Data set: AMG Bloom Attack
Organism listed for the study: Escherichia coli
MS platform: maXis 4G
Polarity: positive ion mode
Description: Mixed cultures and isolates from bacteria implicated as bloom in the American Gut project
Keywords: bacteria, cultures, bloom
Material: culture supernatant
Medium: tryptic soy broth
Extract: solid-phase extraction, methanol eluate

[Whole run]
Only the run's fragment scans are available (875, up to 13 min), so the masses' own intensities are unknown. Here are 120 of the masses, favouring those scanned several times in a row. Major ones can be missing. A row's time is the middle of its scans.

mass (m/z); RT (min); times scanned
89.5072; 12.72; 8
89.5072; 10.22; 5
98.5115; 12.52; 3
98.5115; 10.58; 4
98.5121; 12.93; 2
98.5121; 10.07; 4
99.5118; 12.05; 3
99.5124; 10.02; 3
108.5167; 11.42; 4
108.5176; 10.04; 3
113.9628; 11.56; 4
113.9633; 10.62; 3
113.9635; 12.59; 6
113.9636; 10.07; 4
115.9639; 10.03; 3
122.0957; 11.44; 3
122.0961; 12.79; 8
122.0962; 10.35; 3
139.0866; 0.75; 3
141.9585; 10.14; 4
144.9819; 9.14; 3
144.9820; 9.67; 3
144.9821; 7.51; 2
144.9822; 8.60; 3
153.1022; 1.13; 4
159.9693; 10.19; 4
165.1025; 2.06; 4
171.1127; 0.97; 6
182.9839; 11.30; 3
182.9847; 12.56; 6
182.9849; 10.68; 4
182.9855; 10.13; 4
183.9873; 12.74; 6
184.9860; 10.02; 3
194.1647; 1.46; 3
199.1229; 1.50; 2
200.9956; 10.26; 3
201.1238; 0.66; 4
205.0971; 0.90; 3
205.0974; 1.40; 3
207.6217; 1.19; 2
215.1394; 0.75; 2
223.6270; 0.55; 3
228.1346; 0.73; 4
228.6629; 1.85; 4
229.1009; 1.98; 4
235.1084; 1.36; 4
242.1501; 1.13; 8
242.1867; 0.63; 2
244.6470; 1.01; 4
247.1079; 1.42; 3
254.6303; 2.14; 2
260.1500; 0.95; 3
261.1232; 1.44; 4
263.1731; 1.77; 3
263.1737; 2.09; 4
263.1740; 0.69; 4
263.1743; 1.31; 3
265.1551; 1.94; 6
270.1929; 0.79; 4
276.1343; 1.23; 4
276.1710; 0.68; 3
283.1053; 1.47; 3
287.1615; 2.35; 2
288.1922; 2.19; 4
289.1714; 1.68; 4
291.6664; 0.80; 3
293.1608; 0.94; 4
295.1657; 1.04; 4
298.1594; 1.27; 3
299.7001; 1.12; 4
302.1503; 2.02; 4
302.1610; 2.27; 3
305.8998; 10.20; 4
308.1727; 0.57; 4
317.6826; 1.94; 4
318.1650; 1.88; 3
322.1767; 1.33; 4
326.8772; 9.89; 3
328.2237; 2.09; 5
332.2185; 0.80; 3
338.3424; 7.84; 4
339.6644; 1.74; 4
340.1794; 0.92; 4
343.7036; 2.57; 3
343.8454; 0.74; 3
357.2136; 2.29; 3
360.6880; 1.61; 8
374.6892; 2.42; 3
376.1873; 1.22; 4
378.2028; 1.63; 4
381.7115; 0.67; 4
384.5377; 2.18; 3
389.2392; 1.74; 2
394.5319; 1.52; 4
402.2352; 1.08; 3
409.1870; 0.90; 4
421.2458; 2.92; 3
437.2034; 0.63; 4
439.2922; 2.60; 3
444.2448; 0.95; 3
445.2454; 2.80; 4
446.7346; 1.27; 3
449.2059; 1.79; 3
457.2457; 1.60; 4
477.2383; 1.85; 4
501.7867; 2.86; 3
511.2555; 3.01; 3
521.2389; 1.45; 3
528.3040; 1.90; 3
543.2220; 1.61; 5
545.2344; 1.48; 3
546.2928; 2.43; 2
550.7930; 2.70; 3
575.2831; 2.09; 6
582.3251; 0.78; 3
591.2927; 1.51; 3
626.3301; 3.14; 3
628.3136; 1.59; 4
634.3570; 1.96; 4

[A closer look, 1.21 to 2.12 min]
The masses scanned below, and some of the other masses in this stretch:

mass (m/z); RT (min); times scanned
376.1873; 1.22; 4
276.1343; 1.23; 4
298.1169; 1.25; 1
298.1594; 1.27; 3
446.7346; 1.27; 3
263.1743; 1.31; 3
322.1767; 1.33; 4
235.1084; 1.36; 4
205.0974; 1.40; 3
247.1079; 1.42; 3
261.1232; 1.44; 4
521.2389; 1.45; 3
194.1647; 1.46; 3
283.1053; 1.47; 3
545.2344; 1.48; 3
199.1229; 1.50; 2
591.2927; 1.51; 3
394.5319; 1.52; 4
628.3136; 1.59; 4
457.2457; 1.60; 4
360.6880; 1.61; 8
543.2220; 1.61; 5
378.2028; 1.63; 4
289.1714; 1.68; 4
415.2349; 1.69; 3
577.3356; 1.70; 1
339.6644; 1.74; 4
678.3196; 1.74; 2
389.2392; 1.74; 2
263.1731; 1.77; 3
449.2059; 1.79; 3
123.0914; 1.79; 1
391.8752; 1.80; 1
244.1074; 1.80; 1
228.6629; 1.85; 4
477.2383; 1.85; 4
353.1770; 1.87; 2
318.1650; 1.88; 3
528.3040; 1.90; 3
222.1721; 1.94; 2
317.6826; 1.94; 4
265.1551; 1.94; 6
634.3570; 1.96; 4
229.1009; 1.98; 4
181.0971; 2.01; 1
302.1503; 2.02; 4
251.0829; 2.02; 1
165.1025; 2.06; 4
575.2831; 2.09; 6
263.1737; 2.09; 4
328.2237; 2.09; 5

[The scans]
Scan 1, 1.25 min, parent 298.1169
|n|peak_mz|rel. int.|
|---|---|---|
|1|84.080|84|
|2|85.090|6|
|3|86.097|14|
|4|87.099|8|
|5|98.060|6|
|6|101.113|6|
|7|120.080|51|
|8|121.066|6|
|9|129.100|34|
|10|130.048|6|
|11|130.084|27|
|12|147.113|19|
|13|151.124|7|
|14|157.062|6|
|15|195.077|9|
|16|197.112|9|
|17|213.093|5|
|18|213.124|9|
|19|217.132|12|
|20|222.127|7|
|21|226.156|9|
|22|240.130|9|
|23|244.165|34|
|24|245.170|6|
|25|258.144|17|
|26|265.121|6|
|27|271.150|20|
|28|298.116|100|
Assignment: Ion formula C14H17N3NaO3+; adduct and structure open. Likely class: Carboxylic acids and derivatives. This ion alone may not settle the call.
Peak assignments: 298.116 = C14H17N3NaO3+ (precursor); 217.132 = C13H17N2O+ loss of CNNaO2; 151.124 = C9H15N2+ loss of C5H2NNaO3; 130.084 = C6H12NO2+ loss of C8H5N2NaO; 129.100 = C6H13N2O+ loss of C8H4NNaO2; 120.080 = C8H10N+ loss of C6H7N2NaO3; 98.060 = C5H8NO+; 86.097 = C5H12N+; 84.080 = C5H10N+

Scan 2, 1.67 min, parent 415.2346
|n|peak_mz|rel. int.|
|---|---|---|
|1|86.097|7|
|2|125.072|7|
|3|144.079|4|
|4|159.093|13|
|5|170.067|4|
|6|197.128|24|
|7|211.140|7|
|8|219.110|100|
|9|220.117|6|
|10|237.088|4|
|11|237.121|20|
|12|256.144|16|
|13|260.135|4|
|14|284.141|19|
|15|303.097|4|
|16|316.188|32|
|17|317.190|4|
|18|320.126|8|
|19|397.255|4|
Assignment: Low-mass fragments fit 125.072 C6H9N2O+, 86.097 C5H12N+. Formula candidates: C22H31N4O4+, score 0.16.

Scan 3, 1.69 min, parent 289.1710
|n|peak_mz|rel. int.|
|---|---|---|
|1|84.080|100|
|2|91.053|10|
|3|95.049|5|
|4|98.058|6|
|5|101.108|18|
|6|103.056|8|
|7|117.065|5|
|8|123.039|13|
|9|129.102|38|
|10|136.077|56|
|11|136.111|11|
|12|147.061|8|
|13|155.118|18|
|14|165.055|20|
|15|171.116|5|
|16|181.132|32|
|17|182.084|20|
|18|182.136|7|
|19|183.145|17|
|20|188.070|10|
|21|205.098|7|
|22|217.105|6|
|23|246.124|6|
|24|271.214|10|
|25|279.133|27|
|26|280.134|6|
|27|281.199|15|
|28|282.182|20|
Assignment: Low-mass fragments fit 101.108 C5H13N2+, 84.080 C5H10N+. Commonly read as 84.080 (lysine or pipecolate immonium), though other structures fit.

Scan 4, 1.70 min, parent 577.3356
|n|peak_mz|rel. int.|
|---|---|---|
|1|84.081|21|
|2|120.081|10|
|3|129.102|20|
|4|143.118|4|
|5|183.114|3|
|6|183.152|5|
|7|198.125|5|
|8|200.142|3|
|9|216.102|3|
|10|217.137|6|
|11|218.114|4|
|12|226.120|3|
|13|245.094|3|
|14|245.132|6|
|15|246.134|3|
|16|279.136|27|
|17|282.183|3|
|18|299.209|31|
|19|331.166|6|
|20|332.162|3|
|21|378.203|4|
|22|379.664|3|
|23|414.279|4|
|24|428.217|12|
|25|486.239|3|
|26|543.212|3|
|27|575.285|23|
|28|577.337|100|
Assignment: Ion C28H45N6O7+, likely [M+H]+ of C28H44N6O7; structure open. This scan alone may not settle the call.
Peak assignments: 577.337 = C28H45N6O7+ (precursor); 378.203 = C19H28N3O5+ loss of C9H17N3O2; 332.162 = C17H22N3O4+; 331.166 = C18H23N2O4+; 245.132 = C19H17+; 218.114 = C8H16N3O4+; 216.102 = C13H14NO2+; 200.142 = C14H18N+; 143.118 = C7H15N2O+; 129.102 = C6H13N2O+; 120.081 = C8H10N+; 84.081 = C5H10N+

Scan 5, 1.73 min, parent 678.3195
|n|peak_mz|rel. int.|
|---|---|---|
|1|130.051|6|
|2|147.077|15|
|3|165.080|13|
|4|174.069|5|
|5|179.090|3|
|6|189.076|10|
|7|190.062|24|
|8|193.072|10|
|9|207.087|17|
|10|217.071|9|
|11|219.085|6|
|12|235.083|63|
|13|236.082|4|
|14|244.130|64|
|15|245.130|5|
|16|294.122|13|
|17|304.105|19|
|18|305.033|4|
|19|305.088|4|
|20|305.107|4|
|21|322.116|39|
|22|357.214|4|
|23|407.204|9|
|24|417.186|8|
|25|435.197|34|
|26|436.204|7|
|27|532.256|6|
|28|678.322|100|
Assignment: Tentative composition C29H44N9O10+.
Peak assignments: 678.322 = C29H44N9O10+ (precursor); 236.082 = C14H10N3O+; 193.072 = C8H9N4O2+; 147.077 = C5H11N2O3+; 130.051 = C5H8NO3+

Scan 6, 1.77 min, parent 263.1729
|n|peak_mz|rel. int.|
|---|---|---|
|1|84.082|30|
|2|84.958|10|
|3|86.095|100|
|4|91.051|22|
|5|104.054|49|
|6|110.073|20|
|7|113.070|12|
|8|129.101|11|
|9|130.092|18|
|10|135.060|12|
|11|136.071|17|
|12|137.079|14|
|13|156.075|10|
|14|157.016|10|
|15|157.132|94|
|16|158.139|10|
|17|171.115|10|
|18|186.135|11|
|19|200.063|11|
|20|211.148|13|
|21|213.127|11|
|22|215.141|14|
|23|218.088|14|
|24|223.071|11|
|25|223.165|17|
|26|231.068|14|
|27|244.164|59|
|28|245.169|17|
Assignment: Low-mass fragments fit 86.095 C5H12N+, 84.082 C5H10N+. Commonly read as 86.095 (leucine or isoleucine immonium), 84.082 (lysine or pipecolate immonium), though other structures fit.

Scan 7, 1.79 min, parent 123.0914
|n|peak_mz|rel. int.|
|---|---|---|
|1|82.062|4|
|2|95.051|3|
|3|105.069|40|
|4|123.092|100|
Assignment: Ion C7H11N2+, likely [M+H]+ of C7H10N2; structure open.

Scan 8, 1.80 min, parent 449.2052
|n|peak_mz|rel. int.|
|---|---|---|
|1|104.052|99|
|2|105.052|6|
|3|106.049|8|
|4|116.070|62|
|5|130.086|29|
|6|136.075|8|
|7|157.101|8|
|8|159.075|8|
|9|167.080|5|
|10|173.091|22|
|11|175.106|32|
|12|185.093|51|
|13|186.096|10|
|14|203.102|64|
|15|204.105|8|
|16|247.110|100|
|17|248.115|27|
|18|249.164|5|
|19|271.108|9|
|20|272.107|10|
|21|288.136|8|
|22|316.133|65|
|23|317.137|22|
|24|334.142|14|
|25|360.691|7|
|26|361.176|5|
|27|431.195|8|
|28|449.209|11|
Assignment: [M+H]+ of C18H32N4O7S; probably CSCCC(NC(=O)C(NC(=O)C(N)C(C)O)C(C)O)C(=O)N1CCCC1C(=O)O or a near isomer.
Peak assignments: 449.209 = C18H33N4O7S+ (precursor); 431.195 = C18H31N4O6S+ loss of H2O; 316.133 = C13H22N3O4S+ loss of C5H11NO3; 272.107 = C11H18N3O3S+ loss of C7H15NO4; 247.110 = C10H19N2O3S+; 203.102 = C8H15N2O4+; 185.093 = C8H13N2O3+; 175.106 = C7H15N2O3+; 173.091 = C7H13N2O3+; 167.080 = C8H11N2O2+; 159.075 = C6H11N2O3+; 157.101 = C12H13+; 136.075 = C8H10NO+; 130.086 = C6H12NO2+; 116.070 = C5H10NO2+; 106.049 = C3H8NO3+; 104.052 = C4H10NS+

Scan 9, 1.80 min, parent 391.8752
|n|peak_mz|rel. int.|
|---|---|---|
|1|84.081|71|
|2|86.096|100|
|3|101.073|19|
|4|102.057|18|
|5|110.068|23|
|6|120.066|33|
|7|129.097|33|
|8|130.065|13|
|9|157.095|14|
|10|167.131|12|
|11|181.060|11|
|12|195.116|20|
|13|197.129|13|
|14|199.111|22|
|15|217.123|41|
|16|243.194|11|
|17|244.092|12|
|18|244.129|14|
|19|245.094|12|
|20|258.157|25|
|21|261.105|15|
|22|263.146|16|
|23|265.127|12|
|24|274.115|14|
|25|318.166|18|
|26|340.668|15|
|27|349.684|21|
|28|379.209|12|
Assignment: Low-mass fragments fit 130.065 C9H8N+, 86.096 C5H12N+, 84.081 C5H10N+. Commonly read as 86.096 (leucine or isoleucine immonium), 84.081 (lysine or pipecolate immonium), though other structures fit.

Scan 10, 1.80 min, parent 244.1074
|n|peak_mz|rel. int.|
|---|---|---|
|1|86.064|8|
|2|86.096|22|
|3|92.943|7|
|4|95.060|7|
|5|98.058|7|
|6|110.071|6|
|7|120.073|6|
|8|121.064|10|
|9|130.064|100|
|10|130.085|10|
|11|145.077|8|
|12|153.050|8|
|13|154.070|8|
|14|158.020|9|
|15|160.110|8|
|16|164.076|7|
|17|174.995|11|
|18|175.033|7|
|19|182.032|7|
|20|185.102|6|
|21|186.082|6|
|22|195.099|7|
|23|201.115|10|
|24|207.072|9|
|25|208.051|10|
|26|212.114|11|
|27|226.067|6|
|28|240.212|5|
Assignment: Tentative composition C13H14N3O2+. This scan alone may not settle the call.
Peak assignments: 145.077 = C9H9N2+ loss of C4H5NO2; 130.064 = C9H8N+ loss of C4H6N2O2; 121.064 = C8H9O+ loss of C5H5N3O; 110.071 = C5H8N3+ loss of C8H6O2; 95.060 = C5H7N2+ loss of C8H7NO2

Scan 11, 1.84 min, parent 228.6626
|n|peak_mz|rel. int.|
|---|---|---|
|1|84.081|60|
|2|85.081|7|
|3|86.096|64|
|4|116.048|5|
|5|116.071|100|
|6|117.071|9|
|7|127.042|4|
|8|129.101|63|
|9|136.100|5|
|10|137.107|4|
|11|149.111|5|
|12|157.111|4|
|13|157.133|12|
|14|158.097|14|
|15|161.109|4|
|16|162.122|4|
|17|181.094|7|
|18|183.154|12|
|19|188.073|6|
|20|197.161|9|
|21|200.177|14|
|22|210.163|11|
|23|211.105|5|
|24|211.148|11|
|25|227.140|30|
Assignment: No confident match or formula.

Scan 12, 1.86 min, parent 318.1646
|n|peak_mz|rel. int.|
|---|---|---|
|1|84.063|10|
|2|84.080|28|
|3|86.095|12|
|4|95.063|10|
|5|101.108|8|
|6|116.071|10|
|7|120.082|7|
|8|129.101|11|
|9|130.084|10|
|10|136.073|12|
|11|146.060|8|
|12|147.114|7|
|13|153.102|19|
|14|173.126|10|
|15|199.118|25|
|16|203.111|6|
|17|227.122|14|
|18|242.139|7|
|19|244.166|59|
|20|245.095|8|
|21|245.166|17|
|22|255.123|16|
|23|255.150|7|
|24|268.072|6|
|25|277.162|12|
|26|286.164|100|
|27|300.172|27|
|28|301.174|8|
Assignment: Tentative composition C13H24N3O6+. The call may need more than this one scan.
Peak assignments: 244.166 = C11H22N3O3+ loss of C2H2O3; 242.139 = C12H20NO4+ loss of CH4N2O2; 227.122 = C7H19N2O6+ loss of C6H5N; 173.126 = C8H17N2O2+ loss of C5H7NO4; 153.102 = C8H13N2O+ loss of C5H11NO5; 147.114 = C6H15N2O2+ loss of C7H9NO4; 146.060 = C9H8NO+; 130.084 = C6H12NO2+ loss of C7H12N2O4; 129.101 = C6H13N2O+ loss of C7H11NO5; 120.082 = C8H10N+ loss of C5H14N2O6; 116.071 = C5H10NO2+; 101.108 = C5H13N2+; 86.095 = C5H12N+; 84.080 = C5H10N+

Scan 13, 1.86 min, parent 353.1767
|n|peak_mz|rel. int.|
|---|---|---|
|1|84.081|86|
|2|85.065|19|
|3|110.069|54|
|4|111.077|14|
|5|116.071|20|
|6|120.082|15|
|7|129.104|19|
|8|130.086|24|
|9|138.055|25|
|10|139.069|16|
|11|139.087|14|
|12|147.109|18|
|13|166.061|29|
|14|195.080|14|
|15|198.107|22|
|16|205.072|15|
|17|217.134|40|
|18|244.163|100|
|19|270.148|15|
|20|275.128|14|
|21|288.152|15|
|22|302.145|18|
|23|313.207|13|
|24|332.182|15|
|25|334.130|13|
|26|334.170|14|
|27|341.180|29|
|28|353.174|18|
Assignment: Mass differences fit C6H6 to 275.128. Low-mass fragments fit 116.071 C5H10NO2+, 84.081 C5H10N+. Commonly read as 84.081 (lysine or pipecolate immonium), though other structures fit.

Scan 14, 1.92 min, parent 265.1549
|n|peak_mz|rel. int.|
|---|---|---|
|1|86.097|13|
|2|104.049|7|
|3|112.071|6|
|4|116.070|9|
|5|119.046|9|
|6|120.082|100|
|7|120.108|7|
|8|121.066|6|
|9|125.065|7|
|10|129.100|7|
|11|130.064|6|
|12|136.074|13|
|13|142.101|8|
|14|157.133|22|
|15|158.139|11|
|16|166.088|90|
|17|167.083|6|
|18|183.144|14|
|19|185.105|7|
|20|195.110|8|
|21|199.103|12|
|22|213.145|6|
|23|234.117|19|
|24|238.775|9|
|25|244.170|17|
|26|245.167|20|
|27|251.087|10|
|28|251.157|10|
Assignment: Tentative composition C14H21N2O3+. Likely class: Carboxylic acids and derivatives.
Peak assignments: 185.105 = C12H13N2+; 166.088 = C9H12NO2+ loss of C5H9NO; 157.133 = C8H17N2O+ loss of C6H4O2; 130.064 = C9H8N+ loss of C5H13NO3; 121.066 = C8H9O+ loss of C6H12N2O2; 120.082 = C8H10N+ loss of C6H11NO3; 119.046 = C3H7N2O3+ loss of C11H14; 116.070 = C5H10NO2+ loss of C9H11NO; 104.049 = C7H6N+ loss of C7H15NO3; 86.097 = C5H12N+ loss of C9H9NO3
Structure candidates, most likely first: 0.05 Valylphenylalanine, CC(C)C(N)C(=O)NC(Cc1ccccc1)C(=O)O as [M+H]+; 0.05 2-(pent-2-enoylamino)-3-phenylpropanoic acid, CCC=CC(=O)NC(Cc1ccccc1)C(=O)O as [M+NH4]+ (in silico); 0.03 2-(butan-2-ylcarbamoylamino)-3-phenylpropanoic acid, CCC(C)NC(=O)NC(Cc1ccccc1)C(=O)O as [M+H]+; 0.87 not listed

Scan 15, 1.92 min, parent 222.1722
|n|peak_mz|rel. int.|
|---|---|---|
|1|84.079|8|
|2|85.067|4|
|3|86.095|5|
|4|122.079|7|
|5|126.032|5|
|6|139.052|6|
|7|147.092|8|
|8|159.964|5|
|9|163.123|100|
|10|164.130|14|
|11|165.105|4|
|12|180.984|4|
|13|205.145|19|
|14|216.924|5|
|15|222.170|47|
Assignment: Ion C11H20N5+, likely [M+H]+ of C11H19N5; structure open. This scan alone may not settle the call.
Peak assignments: 222.170 = C11H20N5+ (precursor); 205.145 = C11H17N4+ loss of NH3; 163.123 = C10H15N2+ loss of CH5N3; 147.092 = C9H11N2+ loss of C2H9N3; 86.095 = C5H12N+ loss of C6H8N4; 84.079 = C5H10N+ loss of C6H10N4

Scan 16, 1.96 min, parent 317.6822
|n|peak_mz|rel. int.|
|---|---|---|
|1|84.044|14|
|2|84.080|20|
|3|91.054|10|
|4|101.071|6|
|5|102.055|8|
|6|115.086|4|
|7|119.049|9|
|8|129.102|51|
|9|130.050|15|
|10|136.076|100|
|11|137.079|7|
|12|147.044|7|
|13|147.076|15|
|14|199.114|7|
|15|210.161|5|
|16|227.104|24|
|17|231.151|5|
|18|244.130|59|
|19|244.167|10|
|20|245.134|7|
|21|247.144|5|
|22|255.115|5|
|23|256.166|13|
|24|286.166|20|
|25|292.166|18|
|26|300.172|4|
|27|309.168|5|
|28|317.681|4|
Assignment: Low-mass fragments fit 102.055 C4H8NO2+, 101.071 C4H9N2O+, 91.054 C7H7+, 84.080 C5H10N+. Commonly read as 84.080 (lysine or pipecolate immonium), though other structures fit.

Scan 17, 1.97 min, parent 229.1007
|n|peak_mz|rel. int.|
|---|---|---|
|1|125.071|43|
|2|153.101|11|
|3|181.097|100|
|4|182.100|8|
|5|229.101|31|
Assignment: Tentatively cyclo(methionylpropyl), CSCCC1NC(=O)C2CCCN2C1=O or a related isomer (C10H16N2O2S, [M+H]+).
Peak assignments: 229.101 = C10H17N2O2S+ (precursor); 181.097 = C9H13N2O2+ loss of CH4S; 153.101 = C8H13N2O+ loss of C2H4OS; 125.071 = C6H9N2O+ loss of C4H8OS

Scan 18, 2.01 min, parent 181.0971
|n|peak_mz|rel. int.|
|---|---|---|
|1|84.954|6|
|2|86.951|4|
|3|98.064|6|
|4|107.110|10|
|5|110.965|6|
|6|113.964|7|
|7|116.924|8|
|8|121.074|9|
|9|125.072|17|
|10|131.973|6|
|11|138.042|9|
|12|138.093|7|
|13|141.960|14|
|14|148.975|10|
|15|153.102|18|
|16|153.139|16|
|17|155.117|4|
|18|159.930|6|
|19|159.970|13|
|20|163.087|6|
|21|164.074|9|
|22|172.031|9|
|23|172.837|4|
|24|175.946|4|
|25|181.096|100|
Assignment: Tentative composition C9H13N2O2+. Possibly formed in the source.

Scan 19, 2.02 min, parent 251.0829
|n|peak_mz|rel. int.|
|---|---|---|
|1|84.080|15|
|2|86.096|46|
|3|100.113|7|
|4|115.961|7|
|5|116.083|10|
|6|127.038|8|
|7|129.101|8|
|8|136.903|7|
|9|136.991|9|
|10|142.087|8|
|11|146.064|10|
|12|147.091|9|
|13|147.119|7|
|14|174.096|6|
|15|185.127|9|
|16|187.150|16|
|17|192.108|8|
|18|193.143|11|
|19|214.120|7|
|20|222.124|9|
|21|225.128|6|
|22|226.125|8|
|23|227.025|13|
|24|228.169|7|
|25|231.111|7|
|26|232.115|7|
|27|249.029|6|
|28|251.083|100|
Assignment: Elutes with scan 17, and together they fit one molecule, C10H16N2O2S, as [M+H]+ there and [M+Na]+ here. The ion is then C10H16N2NaO2S+.

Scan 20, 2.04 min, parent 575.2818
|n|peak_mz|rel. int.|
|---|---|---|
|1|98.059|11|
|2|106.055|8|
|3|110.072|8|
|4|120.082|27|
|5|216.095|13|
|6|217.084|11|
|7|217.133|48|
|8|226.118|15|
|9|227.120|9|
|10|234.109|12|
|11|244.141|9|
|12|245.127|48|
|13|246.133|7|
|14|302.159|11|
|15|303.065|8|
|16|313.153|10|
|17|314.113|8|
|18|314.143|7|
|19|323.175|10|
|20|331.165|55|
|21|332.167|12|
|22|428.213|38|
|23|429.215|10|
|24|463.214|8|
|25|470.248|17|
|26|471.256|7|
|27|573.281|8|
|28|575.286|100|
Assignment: [M+H]+ of C27H38N6O8; probably NC(=O)CCC(NC(=O)C1CCCN1C(=O)C1CCCN1C(=O)C(N)Cc1ccccc1)C(=O)NC(CO)C(=O)O or a near isomer.
Peak assignments: 470.248 = C22H36N3O8+ loss of C5H3N3; 463.214 = C22H31N4O7+ loss of C5H8N2O; 323.175 = C20H23N2O2+; 314.113 = C16H16N3O4+; 245.127 = C14H17N2O2+; 244.141 = C9H18N5O3+; 234.109 = C8H16N3O5+; 226.118 = C10H16N3O3+; 217.133 = C13H17N2O+; 98.059 = C5H8NO+

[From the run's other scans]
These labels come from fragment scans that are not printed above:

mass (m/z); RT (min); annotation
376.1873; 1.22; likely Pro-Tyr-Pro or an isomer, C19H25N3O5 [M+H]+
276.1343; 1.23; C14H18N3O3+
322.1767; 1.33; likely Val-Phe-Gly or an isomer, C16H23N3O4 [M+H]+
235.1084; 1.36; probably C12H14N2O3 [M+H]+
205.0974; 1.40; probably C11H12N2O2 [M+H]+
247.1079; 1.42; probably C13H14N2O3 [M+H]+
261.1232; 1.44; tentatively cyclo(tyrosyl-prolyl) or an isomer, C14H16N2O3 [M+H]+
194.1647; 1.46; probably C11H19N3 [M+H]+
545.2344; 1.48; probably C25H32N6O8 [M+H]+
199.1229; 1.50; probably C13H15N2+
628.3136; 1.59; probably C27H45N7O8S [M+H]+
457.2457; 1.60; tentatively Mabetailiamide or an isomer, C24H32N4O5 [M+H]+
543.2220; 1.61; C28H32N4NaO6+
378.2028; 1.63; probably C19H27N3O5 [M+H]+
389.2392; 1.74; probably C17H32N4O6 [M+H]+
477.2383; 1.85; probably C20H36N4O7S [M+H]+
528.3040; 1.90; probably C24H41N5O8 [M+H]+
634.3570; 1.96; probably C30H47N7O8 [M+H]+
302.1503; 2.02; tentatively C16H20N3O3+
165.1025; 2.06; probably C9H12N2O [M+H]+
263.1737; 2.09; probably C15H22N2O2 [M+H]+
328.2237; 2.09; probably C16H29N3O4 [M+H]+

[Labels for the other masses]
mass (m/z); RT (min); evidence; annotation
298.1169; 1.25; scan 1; probably C14H17N3NaO3+
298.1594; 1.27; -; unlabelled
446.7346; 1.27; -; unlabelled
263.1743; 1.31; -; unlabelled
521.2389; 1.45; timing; probably [2M+H]+ of the molecule that gives 261.1232 (tentatively cyclo(tyrosyl-prolyl) or an isomer)
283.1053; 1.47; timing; probably [M+Na]+ of the molecule that gives 261.1232 (tentatively cyclo(tyrosyl-prolyl) or an isomer)
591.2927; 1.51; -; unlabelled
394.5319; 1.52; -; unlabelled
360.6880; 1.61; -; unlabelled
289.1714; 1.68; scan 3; unlabelled
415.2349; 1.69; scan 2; unlabelled
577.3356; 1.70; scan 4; probably C28H44N6O7 [M+H]+
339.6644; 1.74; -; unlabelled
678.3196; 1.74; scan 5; tentatively C29H44N9O10+
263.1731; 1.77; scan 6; unlabelled
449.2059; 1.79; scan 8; likely CSCCC(NC(=O)C(NC(=O)C(N)C(C)O)C(C)O)C(=O)N1CCCC1C(=O)O or an isomer, C18H32N4O7S [M+H]+
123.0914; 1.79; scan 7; probably C7H10N2 [M+H]+
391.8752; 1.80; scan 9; unlabelled
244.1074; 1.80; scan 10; tentatively C13H14N3O2+
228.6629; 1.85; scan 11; unlabelled
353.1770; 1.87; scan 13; unlabelled
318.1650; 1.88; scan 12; tentatively C13H24N3O6+
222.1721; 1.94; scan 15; probably C11H19N5 [M+H]+
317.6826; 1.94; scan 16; unlabelled
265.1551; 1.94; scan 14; tentatively C14H21N2O3+
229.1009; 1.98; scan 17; tentatively cyclo(methionylpropyl) or an isomer, C10H16N2O2S [M+H]+
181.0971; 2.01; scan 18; tentatively C9H13N2O2+
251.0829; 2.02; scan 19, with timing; probably [M+Na]+ of the molecule that gives 229.1009 (tentatively cyclo(methionylpropyl) or an isomer)
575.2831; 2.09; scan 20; likely NC(=O)CCC(NC(=O)C1CCCN1C(=O)C1CCCN1C(=O)C(N)Cc1ccccc1)C(=O)NC(CO)C(=O)O or an isomer, C27H38N6O8 [M+H]+

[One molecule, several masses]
- At 1.44 min, 3 masses probably come from one molecule, tentatively cyclo(tyrosyl-prolyl) or an isomer (C14H16N2O3): 261.1232 [M+H]+, 283.1053 [M+Na]+ and 521.2389 [2M+H]+.
- At 1.98 min, 2 masses probably come from one molecule, tentatively cyclo(methionylpropyl) or an isomer (C10H16N2O2S): 229.1009 [M+H]+ and 251.0829 [M+Na]+.